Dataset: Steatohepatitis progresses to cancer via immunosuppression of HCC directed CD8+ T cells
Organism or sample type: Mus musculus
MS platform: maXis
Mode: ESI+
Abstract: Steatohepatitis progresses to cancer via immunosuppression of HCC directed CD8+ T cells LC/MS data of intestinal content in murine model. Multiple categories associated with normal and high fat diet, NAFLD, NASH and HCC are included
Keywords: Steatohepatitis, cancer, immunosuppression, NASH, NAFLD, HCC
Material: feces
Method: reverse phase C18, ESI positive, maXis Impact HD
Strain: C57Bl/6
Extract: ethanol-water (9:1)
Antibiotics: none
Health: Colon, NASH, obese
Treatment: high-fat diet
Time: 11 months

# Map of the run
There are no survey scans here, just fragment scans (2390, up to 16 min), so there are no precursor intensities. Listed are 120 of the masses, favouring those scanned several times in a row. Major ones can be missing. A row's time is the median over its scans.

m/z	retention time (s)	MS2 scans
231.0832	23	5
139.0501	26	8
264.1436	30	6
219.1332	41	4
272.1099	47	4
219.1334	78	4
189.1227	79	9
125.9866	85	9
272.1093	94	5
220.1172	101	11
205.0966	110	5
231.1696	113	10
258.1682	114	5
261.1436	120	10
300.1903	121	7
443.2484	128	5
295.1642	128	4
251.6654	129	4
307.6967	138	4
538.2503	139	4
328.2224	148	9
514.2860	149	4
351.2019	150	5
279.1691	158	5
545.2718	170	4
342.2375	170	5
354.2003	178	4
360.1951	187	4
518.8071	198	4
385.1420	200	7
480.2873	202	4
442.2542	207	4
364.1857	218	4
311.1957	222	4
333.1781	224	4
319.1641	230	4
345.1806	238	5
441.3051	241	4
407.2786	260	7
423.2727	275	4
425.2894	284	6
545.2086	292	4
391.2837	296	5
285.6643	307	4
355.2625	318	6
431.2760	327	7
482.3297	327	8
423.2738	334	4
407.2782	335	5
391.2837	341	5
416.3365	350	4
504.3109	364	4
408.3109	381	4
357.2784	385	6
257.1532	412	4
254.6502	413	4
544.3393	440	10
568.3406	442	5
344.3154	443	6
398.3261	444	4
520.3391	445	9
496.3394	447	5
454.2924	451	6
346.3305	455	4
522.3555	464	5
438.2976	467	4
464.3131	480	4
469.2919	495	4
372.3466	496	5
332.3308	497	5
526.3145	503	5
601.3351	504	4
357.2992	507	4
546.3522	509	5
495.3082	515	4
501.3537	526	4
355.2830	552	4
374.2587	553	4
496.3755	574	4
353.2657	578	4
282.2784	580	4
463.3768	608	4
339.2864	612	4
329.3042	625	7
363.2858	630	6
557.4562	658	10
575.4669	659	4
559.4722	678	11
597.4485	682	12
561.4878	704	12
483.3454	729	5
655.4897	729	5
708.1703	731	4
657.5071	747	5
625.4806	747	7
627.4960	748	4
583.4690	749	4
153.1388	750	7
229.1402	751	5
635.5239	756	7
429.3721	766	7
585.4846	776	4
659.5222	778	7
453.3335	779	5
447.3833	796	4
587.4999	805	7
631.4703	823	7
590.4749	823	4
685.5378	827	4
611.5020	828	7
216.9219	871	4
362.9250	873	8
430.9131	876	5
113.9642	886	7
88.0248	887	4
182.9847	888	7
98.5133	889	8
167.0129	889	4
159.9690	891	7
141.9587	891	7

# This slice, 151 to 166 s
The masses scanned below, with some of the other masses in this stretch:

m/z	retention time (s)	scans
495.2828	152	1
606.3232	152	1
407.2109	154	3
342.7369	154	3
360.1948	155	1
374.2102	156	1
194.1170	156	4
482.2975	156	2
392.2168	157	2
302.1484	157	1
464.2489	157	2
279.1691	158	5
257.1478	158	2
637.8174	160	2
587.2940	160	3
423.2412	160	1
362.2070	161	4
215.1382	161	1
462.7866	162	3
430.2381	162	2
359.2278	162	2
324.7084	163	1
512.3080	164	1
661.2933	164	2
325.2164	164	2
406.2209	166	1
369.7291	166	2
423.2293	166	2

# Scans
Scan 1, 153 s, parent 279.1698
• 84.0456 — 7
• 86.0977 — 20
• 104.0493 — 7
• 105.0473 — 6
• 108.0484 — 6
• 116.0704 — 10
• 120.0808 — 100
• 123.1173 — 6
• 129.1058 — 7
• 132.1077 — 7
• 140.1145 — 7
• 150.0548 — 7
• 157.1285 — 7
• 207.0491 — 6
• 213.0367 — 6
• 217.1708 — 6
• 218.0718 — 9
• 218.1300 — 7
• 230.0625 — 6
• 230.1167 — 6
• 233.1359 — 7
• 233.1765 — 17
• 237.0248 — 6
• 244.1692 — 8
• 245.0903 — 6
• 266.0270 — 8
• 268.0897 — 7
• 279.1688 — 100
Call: Ion C15H23N2O3+, likely [M+H]+ of C15H22N2O3; structure open. (p = 0.86). Class: Carboxylic acids and derivatives.
Fragment ions: 279.1688 C15H23N2O3+ (precursor); 230.1167 C14H16NO2+; 217.1708 C14H21N2+; 150.0548 C8H8NO2+; 123.1173 C9H15+; 120.0808 C8H10N+; 116.0704 C5H10NO2+; 104.0493 C7H6N+

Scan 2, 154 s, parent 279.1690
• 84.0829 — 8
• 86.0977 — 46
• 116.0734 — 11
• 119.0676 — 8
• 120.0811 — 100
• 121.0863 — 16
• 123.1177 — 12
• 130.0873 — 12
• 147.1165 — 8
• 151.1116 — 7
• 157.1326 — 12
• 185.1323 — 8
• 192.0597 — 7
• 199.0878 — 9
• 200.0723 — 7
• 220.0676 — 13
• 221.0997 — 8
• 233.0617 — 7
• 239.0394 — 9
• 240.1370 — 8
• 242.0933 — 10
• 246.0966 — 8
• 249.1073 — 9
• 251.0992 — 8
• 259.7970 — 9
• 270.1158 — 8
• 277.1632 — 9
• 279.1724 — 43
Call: Ion C15H23N2O3+, likely [M+H]+ of C15H22N2O3; structure open. (p = 0.83). Class: Carboxylic acids and derivatives.
Fragment ions: 279.1724 C15H23N2O3+ (precursor); 199.0878 C12H11N2O+; 185.1323 C14H17+; 157.1326 C8H17N2O+; 151.1116 C10H15O+; 147.1165 C11H15+; 123.1177 C9H15+; 120.0811 C8H10N+

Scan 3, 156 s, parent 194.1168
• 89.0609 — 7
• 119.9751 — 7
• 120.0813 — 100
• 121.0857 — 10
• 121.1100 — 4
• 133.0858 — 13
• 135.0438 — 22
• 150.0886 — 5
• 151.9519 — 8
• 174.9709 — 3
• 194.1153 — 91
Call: Losses from the precursor: C3H9N to 135.0438. Fragments with one fitting formula: 120.0813 C8H10N+. Possible markers: 120.0813 (phenylalanine immonium). Candidate ion formulas, none certain: C11H16NO2+ 0.36. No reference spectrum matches.

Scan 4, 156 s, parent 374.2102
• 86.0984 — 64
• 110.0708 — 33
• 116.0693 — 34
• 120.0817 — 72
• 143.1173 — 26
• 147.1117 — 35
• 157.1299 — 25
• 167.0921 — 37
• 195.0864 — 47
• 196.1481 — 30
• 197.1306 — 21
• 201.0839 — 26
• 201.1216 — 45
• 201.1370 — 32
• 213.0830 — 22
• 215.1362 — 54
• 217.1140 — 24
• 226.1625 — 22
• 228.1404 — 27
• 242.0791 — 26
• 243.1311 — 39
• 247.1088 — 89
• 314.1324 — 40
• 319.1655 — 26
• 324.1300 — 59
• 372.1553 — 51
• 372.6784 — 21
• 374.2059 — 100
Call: Fragments with one fitting formula: 147.1117 C6H15N2O2+, 120.0817 C8H10N+. Possible markers: 120.0817 (phenylalanine immonium). Formula: undetermined. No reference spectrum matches.

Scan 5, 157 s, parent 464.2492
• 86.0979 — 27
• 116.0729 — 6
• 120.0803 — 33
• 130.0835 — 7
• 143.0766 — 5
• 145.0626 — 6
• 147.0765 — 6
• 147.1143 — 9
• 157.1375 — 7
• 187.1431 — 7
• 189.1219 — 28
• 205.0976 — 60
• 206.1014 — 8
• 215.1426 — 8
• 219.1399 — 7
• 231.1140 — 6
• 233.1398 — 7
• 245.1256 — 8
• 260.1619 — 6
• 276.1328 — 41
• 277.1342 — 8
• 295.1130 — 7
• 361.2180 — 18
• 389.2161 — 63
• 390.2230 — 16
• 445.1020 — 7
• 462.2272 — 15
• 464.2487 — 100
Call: Ion formula probably C22H34N5O6+. (p = 0.57).
Fragment ions: 464.2487 C22H34N5O6+ (precursor); 389.2161 C20H29N4O4+; 276.1328 C14H18N3O3+; 231.1140 C13H15N2O2+; 215.1426 C15H19O+; 205.0976 C11H13N2O2+; 187.1431 C9H19N2O2+; 147.0765 C5H11N2O3+; 120.0803 C8H10N+

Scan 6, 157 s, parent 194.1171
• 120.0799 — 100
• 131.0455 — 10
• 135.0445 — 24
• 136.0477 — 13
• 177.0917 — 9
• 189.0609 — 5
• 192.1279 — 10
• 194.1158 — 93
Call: Losses from the precursor: C3H9N to 135.0445. Candidate ion formulas, none certain: C11H16NO2+ 0.74. If right, neutral C11H15NO2, [M+H]+. Assuming C11H16NO2+: assigned product ions: 177.0917 C11H13O2+, 135.0445 C8H7O2+, 120.0799 C8H10N+. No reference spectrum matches.

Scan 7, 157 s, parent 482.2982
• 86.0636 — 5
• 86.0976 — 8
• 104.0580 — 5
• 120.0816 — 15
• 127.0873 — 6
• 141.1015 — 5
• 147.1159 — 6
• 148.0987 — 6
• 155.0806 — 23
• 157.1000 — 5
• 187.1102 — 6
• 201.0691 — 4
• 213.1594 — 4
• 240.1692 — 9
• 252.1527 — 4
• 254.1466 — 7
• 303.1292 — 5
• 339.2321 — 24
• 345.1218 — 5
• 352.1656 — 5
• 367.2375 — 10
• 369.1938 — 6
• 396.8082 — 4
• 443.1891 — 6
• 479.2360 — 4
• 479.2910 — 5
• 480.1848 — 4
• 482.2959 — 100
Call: Ion C23H40N5O6+, likely [M+H]+ of C23H39N5O6; structure open. (p = 0.87). Class: Polypeptides. A better scan would help confirm this.
Fragment ions: 482.2959 C23H40N5O6+ (precursor); 339.2321 C21H29N3O+•; 303.1292 C11H19N4O6+; 254.1466 C7H20N5O5+; 240.1692 C12H22N3O2+; 213.1594 C11H21N2O2+; 201.0691 C16H9+; 187.1102 C11H13N3+•; 157.1000 C12H13+; 155.0806 C7H11N2O2+; 148.0987 C9H12N2+•; 147.1159 C11H15+; 141.1015 C7H13N2O+; 127.0873 C6H11N2O+; 120.0816 C8H10N+

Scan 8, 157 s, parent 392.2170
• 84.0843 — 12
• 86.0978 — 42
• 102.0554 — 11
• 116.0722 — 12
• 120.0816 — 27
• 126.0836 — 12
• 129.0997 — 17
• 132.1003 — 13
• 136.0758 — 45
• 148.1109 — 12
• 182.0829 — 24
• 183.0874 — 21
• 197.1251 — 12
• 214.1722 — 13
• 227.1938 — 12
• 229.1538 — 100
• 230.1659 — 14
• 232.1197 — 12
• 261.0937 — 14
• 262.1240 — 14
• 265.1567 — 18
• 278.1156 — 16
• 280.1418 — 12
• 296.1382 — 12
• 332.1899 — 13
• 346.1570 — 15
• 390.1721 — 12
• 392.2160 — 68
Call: Ion C20H30N3O5+, likely [M+H]+ of C20H29N3O5; structure open. A better scan would help confirm this. (p = 0.77).
Fragment ions: 392.2160 C20H30N3O5+ (precursor); 296.1382 C17H18N3O2+; 280.1418 C14H20N2O4+•; 278.1156 C18H16NO2+; 262.1240 C18H16NO+; 232.1197 C13H16N2O2+•; 230.1659 C14H20N3+; 229.1538 C11H21N2O3+; 214.1722 C16H22+•; 182.0829 C12H10N2+•; 148.1109 C10H14N+; 136.0758 C8H10NO+; 120.0816 C8H10N+; 102.0554 C4H8NO2+
Possible structures for C20H29N3O5 [M+H]+ (probability): 19% Tyr-Pro-Ile, CCC(C)C(NC(=O)C1CCCN1C(=O)C(N)Cc1ccc(O)cc1)C(=O)O; 6% Tyr-Pro-Leu, CC(C)CC(NC(=O)C1CCCN1C(=O)C(N)Cc1ccc(O)cc1)C(=O)O; 5% Leu-Tyr-Pro, CC(C)CC(N)C(=O)NC(Cc1ccc(O)cc1)C(=O)N1CCCC1C(=O)O; 4% Tyr-Leu-Pro, CC(C)CC(NC(=O)C(N)Cc1ccc(O)cc1)C(=O)N1CCCC1C(=O)O; 4% Ile-Tyr-Pro, CCC(C)C(N)C(=O)NC(Cc1ccc(O)cc1)C(=O)N1CCCC1C(=O)O; 62% not listed

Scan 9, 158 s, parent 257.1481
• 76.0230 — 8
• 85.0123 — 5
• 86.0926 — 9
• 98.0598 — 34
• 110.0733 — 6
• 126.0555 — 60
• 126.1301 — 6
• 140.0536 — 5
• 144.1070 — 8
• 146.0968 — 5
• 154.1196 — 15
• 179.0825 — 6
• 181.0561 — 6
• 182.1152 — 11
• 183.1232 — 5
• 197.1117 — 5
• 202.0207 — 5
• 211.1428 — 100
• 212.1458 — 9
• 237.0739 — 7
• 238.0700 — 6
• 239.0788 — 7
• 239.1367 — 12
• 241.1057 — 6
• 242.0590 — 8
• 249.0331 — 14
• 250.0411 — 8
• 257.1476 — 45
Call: Ion C12H21N2O4+, likely [M+H]+ of C12H20N2O4; structure open. (p = 0.86). Class: Carboxylic acids and derivatives. A better scan would help confirm this.
Fragment ions: 257.1476 C12H21N2O4+ (precursor); 211.1428 C11H19N2O2+; 179.0825 C9H11N2O2+; 146.0968 C10H12N+; 126.0555 C6H8NO2+; 98.0598 C5H8NO+
Possible structures for C12H20N2O4 [M+H]+ (probability): 28% CCC(C)C(NC(=O)CN1CCCC1=O)C(=O)O; 6% CCC(C)C(NC(=O)C1CCCN1C=O)C(=O)O (in silico); 3% CCC(C)C(NC(=O)C1CCC(=O)N1C)C(=O)O; 63% not listed

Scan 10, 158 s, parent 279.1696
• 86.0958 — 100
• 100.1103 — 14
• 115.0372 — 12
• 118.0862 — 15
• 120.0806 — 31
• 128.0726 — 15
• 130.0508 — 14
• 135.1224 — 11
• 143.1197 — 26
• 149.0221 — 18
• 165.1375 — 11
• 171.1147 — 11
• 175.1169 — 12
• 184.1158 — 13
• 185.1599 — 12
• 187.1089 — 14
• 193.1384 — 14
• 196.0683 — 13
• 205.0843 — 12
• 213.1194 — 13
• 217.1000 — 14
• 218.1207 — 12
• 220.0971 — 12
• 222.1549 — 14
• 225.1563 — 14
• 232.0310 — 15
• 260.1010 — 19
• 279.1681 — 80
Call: Ion C15H23N2O3+, likely [M+H]+ of C15H22N2O3; structure open.

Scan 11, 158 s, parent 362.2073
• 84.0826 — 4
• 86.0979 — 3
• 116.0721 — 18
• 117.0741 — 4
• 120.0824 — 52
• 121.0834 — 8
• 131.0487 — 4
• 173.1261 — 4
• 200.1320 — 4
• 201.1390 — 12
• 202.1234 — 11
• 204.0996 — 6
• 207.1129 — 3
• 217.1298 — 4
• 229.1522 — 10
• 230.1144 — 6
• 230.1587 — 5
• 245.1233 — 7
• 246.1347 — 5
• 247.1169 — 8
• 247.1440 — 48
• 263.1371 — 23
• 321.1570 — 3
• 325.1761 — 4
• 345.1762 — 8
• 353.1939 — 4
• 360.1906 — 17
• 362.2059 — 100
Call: Composition C19H28N3O4+; not identified further. A better scan would help confirm this.

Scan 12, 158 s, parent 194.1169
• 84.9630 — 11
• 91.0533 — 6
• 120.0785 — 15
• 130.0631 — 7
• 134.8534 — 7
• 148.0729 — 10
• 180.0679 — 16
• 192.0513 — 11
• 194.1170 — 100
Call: Composition C11H16NO2+; not identified further.

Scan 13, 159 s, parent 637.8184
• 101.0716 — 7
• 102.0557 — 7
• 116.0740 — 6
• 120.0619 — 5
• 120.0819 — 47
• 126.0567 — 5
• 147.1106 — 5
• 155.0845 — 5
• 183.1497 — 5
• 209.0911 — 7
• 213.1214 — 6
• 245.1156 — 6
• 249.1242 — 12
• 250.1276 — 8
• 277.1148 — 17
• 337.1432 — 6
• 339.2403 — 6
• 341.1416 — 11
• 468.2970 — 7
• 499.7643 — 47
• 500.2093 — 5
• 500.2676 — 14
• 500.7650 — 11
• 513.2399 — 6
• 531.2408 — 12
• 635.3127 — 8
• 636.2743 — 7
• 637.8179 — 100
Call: Fragments with one fitting formula: 102.0557 C4H8NO2+, 101.0716 C4H9N2O+. Formula: undetermined. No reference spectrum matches.

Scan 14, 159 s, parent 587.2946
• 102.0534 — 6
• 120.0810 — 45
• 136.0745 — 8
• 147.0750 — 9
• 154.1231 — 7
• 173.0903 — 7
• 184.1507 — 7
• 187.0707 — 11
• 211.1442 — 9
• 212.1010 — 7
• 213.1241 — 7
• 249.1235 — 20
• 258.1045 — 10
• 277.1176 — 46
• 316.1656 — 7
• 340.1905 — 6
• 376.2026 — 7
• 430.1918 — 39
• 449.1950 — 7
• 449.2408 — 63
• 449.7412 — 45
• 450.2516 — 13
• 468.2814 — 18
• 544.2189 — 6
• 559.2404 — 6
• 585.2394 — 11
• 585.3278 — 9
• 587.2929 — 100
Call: Fragments with one fitting formula: 154.1231 C9H16NO+, 120.0810 C8H10N+. Possible markers: 120.0810 (phenylalanine immonium). Formula: undetermined. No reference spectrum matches.

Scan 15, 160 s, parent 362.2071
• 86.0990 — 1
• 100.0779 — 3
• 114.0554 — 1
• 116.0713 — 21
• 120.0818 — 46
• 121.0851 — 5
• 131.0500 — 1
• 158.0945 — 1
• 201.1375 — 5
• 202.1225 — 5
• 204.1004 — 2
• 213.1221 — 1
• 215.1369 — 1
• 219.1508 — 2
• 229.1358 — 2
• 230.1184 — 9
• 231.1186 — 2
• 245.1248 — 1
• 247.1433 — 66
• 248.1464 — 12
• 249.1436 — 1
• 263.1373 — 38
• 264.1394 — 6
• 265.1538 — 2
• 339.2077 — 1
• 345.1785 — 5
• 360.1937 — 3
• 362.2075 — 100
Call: Tentatively Val-Phe-Pro, CC(C)C(N)C(=O)NC(Cc1ccccc1)C(=O)N1CCCC1C(=O)O or a related isomer (C19H27N3O4, [M+H]+). (p = 0.52). Class: Carboxylic acids and derivatives.
Fragment ions: 362.2075 C19H28N3O4+ (precursor); 345.1785 C19H25N2O4+; 263.1373 C14H19N2O3+; 247.1433 C14H19N2O2+; 230.1184 C14H16NO2+; 202.1225 C13H16NO+; 201.1375 C13H17N2+; 120.0818 C8H10N+; 116.0713 C5H10NO2+

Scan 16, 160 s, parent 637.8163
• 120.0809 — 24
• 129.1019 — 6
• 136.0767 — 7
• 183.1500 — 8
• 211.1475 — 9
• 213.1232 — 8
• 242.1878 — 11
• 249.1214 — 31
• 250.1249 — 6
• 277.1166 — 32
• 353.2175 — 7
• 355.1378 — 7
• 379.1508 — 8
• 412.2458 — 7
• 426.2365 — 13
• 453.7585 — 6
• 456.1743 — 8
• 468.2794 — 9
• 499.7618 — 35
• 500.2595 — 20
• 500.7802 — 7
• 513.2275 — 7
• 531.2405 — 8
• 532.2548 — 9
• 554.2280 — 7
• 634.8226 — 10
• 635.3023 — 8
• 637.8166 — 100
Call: Fragments with one fitting formula: 136.0767 C8H10NO+, 120.0809 C8H10N+. Possible markers: 136.0767 (tyrosine immonium), 120.0809 (phenylalanine immonium). Formula: undetermined. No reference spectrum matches.

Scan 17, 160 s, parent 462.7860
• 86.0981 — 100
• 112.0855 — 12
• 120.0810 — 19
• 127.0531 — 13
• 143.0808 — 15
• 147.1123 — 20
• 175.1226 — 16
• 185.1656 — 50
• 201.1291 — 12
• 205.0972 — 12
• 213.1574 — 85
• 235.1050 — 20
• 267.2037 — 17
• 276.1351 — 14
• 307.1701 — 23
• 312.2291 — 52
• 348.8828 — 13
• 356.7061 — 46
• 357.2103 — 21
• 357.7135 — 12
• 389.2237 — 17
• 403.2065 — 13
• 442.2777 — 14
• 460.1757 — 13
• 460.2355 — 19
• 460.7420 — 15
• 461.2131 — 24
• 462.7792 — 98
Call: Fragments with one fitting formula: 147.1123 C6H15N2O2+, 143.0808 C6H11N2O2+, 120.0810 C8H10N+. Possible markers: 120.0810 (phenylalanine immonium). Formula: undetermined. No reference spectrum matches.

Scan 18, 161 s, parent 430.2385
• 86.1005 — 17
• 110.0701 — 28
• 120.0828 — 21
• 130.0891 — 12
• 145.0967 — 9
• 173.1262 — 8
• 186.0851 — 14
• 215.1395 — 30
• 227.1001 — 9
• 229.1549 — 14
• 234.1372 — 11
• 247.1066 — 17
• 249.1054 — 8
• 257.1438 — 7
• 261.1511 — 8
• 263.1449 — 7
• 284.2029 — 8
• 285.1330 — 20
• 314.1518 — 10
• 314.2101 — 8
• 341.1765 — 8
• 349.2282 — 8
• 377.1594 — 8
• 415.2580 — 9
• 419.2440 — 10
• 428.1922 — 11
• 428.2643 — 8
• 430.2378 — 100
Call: Fragments with one fitting formula: 145.0967 C6H13N2O2+. Formula: undetermined. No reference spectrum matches.

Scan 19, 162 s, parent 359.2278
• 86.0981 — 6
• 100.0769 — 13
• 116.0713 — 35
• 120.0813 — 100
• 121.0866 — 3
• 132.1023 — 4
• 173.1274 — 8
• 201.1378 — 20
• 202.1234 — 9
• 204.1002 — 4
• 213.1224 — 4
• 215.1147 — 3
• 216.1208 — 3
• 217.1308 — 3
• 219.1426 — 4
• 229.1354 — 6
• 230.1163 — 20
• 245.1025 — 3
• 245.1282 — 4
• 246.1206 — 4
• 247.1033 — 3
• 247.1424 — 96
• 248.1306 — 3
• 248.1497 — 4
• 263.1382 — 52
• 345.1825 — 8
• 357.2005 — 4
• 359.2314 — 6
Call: Ion formula probably C16H31N4O5+. (p = 0.59).
Fragment ions: 359.2314 C16H31N4O5+ (precursor); 263.1382 C14H19N2O3+; 247.1424 C14H19N2O2+; 230.1163 C14H16NO2+; 202.1234 C13H16NO+; 201.1378 C13H17N2+; 173.1274 C8H17N2O2+; 120.0813 C8H10N+; 116.0713 C5H10NO2+

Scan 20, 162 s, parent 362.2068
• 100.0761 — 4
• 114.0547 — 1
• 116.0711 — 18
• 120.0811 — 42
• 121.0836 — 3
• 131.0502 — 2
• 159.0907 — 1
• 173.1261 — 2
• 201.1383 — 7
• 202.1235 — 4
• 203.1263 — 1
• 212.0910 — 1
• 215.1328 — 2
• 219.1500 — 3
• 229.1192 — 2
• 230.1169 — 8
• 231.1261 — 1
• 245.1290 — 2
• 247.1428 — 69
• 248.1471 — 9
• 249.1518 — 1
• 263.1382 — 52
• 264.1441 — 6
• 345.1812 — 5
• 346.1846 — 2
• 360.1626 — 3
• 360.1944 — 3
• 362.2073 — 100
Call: Tentatively Val-Phe-Pro, CC(C)C(N)C(=O)NC(Cc1ccccc1)C(=O)N1CCCC1C(=O)O or a related isomer (C19H27N3O4, [M+H]+). (p = 0.52). Class: Carboxylic acids and derivatives.
Fragment ions: 362.2073 C19H28N3O4+ (precursor); 345.1812 C19H25N2O4+; 263.1382 C14H19N2O3+; 247.1428 C14H19N2O2+; 230.1169 C14H16NO2+; 202.1235 C13H16NO+; 201.1383 C13H17N2+; 120.0811 C8H10N+; 116.0711 C5H10NO2+; 100.0761 C5H10NO+

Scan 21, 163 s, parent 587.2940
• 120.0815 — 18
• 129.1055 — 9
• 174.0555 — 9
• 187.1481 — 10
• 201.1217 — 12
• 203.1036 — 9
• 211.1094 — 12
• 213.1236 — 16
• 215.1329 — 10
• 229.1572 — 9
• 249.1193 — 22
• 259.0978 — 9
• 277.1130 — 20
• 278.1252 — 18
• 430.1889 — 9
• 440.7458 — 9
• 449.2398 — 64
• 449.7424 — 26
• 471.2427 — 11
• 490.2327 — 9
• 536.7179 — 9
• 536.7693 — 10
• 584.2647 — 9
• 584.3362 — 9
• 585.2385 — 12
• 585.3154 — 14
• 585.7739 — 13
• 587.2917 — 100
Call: Fragments with one fitting formula: 120.0815 C8H10N+. Possible markers: 120.0815 (phenylalanine immonium). Formula: undetermined. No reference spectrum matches.

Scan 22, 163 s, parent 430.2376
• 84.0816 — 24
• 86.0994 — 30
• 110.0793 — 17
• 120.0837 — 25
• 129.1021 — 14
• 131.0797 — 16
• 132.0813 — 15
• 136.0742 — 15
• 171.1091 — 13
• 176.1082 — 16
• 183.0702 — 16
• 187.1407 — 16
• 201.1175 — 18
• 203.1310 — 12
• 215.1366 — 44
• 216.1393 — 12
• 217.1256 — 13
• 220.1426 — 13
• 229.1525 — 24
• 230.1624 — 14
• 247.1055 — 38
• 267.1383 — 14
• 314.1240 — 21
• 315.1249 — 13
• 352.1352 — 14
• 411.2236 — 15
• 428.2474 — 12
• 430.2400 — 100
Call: Fragments with one fitting formula: 132.0813 C9H10N+, 84.0816 C5H10N+. Possible markers: 84.0816 (lysine or pipecolate immonium). Formula: undetermined. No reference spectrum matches.

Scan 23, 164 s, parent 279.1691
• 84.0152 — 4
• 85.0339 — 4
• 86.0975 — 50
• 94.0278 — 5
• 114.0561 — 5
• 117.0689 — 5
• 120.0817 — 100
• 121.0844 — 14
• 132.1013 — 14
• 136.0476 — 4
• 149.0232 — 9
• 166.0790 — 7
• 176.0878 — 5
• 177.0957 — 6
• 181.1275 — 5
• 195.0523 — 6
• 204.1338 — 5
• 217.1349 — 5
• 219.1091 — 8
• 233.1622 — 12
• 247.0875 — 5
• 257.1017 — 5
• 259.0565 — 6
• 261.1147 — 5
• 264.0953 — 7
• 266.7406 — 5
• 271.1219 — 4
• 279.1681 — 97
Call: Ion C15H23N2O3+, likely [M+H]+ of C15H22N2O3; structure open. (p = 0.78). Class: Carboxylic acids and derivatives. A better scan would help confirm this.
Fragment ions: 279.1681 C15H23N2O3+ (precursor); 217.1349 C13H17N2O+; 149.0232 C8H5O3+; 132.1013 C6H14NO2+; 120.0817 C8H10N+; 117.0689 C9H9+; 94.0278 C5H4NO+

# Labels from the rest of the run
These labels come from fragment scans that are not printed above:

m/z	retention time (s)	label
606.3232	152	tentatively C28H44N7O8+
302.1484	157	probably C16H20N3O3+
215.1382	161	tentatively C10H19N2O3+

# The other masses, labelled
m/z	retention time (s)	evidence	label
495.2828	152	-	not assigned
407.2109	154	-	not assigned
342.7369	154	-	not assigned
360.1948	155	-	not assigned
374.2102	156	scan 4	not assigned
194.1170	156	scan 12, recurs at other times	probably C11H16NO2+ (perhaps background, or a peak's tail)
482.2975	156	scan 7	probably C23H39N5O6 [M+H]+
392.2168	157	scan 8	probably C20H29N3O5 [M+H]+
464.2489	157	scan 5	tentatively C22H34N5O6+
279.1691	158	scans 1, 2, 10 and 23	probably C15H22N2O3 [M+H]+
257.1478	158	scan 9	probably C12H20N2O4 [M+H]+
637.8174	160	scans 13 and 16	not assigned
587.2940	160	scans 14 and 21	not assigned
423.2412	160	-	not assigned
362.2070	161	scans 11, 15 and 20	tentatively Val-Phe-Pro or an isomer, C19H27N3O4 [M+H]+
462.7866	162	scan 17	not assigned
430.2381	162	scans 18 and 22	not assigned
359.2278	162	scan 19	tentatively C16H31N4O5+
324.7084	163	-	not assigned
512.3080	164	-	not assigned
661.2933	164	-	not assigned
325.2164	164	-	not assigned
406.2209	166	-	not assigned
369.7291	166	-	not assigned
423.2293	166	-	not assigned